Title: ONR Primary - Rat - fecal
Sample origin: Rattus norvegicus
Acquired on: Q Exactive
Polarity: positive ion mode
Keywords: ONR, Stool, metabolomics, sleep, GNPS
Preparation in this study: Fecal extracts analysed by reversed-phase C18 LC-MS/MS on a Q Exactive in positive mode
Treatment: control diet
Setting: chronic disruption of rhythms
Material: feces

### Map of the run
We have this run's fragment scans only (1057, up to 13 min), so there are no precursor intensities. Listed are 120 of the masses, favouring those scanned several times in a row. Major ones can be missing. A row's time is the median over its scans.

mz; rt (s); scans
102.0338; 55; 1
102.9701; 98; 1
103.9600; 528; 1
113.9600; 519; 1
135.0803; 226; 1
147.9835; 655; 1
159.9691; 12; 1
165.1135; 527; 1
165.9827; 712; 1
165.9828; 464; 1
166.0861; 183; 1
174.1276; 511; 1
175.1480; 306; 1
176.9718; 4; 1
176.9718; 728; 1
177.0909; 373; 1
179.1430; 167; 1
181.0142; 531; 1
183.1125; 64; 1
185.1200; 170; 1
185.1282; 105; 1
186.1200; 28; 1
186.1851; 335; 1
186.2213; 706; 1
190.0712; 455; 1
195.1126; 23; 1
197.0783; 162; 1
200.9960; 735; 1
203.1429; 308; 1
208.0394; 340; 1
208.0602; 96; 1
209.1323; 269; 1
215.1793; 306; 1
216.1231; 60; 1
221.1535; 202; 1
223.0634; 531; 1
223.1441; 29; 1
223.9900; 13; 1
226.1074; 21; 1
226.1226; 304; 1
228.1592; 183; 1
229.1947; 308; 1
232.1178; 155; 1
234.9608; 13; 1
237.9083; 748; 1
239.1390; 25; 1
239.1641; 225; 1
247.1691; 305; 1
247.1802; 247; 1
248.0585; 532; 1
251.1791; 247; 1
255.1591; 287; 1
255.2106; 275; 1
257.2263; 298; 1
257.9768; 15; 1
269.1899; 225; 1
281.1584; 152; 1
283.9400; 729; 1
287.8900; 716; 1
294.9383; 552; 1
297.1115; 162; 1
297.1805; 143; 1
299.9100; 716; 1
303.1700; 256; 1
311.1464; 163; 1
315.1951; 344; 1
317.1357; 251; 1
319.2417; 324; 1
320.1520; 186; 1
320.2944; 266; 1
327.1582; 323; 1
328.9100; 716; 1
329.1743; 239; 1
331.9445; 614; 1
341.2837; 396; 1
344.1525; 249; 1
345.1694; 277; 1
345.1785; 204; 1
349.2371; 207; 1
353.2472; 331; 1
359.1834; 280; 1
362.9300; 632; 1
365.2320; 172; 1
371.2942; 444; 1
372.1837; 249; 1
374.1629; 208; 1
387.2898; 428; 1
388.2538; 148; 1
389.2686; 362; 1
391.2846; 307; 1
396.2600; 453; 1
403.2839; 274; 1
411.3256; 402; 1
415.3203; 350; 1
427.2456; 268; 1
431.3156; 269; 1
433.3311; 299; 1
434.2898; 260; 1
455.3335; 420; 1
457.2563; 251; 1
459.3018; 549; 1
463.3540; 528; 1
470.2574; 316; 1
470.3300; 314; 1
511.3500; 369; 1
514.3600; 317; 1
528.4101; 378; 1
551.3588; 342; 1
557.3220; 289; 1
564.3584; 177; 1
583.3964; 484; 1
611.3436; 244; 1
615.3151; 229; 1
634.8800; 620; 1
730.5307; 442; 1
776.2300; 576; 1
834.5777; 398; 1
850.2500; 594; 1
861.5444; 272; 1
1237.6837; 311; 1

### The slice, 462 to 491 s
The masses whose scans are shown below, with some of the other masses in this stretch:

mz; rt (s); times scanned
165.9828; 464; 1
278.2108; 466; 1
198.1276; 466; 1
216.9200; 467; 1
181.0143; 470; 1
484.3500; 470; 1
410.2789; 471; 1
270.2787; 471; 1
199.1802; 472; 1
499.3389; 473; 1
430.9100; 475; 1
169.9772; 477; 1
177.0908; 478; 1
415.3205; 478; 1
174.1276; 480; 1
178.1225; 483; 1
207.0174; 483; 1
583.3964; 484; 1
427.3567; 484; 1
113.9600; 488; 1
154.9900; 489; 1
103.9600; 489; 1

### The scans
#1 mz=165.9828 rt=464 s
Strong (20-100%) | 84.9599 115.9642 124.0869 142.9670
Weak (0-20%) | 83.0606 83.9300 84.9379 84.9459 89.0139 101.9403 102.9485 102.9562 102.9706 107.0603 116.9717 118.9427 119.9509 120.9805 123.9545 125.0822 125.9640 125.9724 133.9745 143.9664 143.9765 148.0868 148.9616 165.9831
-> Likely inorganic or metal-containing ion.

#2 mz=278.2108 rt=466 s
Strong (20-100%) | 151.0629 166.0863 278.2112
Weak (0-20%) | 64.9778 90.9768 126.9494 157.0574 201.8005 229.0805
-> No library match. Formula candidates: C17H28NO2+ 0.37.

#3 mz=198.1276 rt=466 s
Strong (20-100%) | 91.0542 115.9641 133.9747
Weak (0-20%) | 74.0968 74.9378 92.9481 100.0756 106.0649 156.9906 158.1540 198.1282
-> The ion is C14H16N+. Some main peaks are unassigned, so the spectrum may be mixed.

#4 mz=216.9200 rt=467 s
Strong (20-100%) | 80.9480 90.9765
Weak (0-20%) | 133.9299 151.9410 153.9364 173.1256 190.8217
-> Likely inorganic or metal-containing ion.

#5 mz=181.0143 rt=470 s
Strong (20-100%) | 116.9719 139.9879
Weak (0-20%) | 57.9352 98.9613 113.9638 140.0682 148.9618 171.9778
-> Likely inorganic or metal-containing ion.

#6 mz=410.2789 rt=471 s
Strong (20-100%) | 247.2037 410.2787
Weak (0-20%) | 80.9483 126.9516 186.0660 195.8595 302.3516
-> Ion formula probably C25H36N3O2+. A better scan would help confirm this.
Peak assignments:
- 186.0660 = C10H8N3O+
- 247.2037 = C15H25N3+•
- 410.2787 = C25H36N3O2+ precursor

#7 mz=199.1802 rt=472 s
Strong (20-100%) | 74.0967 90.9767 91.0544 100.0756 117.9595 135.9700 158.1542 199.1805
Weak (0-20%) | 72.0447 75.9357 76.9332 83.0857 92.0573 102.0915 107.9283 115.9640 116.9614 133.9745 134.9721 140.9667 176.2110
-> Likely formula C11H22N2O ([M+H]+, ion C11H23N2O+). Some main peaks are unassigned, so the spectrum may be mixed.

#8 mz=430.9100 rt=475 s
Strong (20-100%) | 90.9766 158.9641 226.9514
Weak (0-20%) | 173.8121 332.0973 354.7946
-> Likely salt cluster ion.

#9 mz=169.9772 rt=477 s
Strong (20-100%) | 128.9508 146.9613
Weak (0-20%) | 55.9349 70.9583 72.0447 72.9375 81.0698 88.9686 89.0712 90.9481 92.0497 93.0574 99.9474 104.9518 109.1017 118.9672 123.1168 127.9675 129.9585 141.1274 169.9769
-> Likely inorganic or metal-containing ion.

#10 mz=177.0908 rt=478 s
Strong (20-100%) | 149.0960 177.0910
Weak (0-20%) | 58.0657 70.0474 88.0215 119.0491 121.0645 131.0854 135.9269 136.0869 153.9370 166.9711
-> The ion is C11H13O2+. A better scan would help confirm this.
Chance of each structure for C11H12O2 [M+H]+:
- Allyl phenylacetate, C=CCOC(=O)Cc1ccccc1: 0.19
- 3-(4-methoxyphenyl)-2-methylprop-2-enal, COc1ccc(C=C(C)C=O)cc1: 0.07
- other: 0.74
Peak assignments:
- 119.0491 = C8H7O+ loss of C3H6O
- 121.0645 = C8H9O+ loss of C3H4O
- 131.0854 = C10H11+ loss of CH2O2
- 149.0960 = C10H13O+ loss of CO
- 177.0910 = C11H13O2+ precursor

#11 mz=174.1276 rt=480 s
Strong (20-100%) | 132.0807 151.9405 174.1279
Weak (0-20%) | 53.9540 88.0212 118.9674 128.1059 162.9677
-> Ion formula probably C12H16N+.

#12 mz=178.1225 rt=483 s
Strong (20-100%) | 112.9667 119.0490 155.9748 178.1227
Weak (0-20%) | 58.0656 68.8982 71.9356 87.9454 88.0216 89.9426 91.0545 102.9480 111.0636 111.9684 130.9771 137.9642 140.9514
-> Ion formula probably C11H16NO+. A better scan would help confirm this.

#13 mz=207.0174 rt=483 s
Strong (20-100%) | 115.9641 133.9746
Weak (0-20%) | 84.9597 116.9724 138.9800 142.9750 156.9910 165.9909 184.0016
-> Likely inorganic or metal-containing ion.

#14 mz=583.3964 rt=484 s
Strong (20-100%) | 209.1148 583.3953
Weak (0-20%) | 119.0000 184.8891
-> Ion formula probably C34H56NaO6+.
Chance of each structure for C34H56O6 [M+Na]+:
- CC(=O)OC1CC2C3(C)CCC(OC(C)=O)C(C)(C)C3CCC2(C)C2(C)CCC(C3(C)CCC(C(C)(C)O)O3)C12: 0.14
- other: 0.86
Peak assignments:
- 209.1148 = C10H18NaO3+
- 583.3953 = C34H56NaO6+ precursor

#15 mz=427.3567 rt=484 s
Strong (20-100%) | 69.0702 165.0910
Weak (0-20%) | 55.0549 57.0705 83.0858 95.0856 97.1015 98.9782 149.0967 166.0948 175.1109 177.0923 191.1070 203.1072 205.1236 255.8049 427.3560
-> Tentatively CC(C)=CCCC(C)=CCCC(C)CCCC1(C)CCc2c(C)c(O)c(C)c(C)c2O1 or a related isomer (C29H46O2, [M+H]+).
Chance of each structure for C29H46O2 [M+H]+:
- CC(C)=CCCC(C)=CCCC(C)CCCC1(C)CCc2c(C)c(O)c(C)c(C)c2O1: 0.41
- other: 0.59
Peak assignments:
- 69.0702 = C5H9+
- 83.0858 = C6H11+
- 95.0856 = C7H11+
- 97.1015 = C7H13+
- 149.0967 = C10H13O+
- 165.0910 = C10H13O2+
- 175.1109 = C12H15O+
- 191.1070 = C12H15O2+
- 203.1072 = C13H15O2+
- 427.3560 = C29H47O2+ precursor

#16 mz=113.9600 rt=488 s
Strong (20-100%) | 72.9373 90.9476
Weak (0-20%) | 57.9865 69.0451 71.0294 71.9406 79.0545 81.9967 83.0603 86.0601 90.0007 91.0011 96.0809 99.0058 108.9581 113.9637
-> Likely inorganic or metal-containing ion.

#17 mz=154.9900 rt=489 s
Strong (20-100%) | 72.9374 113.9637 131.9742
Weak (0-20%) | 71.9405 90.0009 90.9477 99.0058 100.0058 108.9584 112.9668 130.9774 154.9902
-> Likely inorganic or metal-containing ion.

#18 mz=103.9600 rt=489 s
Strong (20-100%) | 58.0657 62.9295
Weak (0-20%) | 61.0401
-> Likely inorganic or metal-containing ion. A better scan would help confirm this.

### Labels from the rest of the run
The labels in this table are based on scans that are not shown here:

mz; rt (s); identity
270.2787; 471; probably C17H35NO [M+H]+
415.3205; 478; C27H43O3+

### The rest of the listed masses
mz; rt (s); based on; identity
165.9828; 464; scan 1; probably an inorganic or metal-containing ion
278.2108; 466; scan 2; unassigned
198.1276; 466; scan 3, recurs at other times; probably C14H16N+ (the spectrum may be mixed) (perhaps background, or a peak's tail)
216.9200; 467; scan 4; probably an inorganic or metal-containing ion
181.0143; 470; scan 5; probably an inorganic or metal-containing ion
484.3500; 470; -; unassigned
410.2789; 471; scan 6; tentatively C25H36N3O2+
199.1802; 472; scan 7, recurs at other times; probably C11H22N2O [M+H]+ (the spectrum may be mixed) (perhaps background, or a peak's tail)
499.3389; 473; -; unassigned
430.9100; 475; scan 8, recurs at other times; probably a salt cluster ion (perhaps background, or a peak's tail)
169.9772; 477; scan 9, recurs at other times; probably an inorganic or metal-containing ion (perhaps background, or a peak's tail)
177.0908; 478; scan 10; probably C11H13O2+
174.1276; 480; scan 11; tentatively C12H16N+
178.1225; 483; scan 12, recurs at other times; tentatively C11H16NO+ (perhaps background, or a peak's tail)
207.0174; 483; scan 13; probably an inorganic or metal-containing ion
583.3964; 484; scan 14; tentatively C34H56NaO6+
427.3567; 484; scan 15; tentatively CC(C)=CCCC(C)=CCCC(C)CCCC1(C)CCc2c(C)c(O)c(C)c(C)c2O1 or an isomer, C29H46O2 [M+H]+
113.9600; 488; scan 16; probably an inorganic or metal-containing ion
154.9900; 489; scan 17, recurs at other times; probably an inorganic or metal-containing ion (perhaps background, or a peak's tail)
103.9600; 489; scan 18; probably an inorganic or metal-containing ion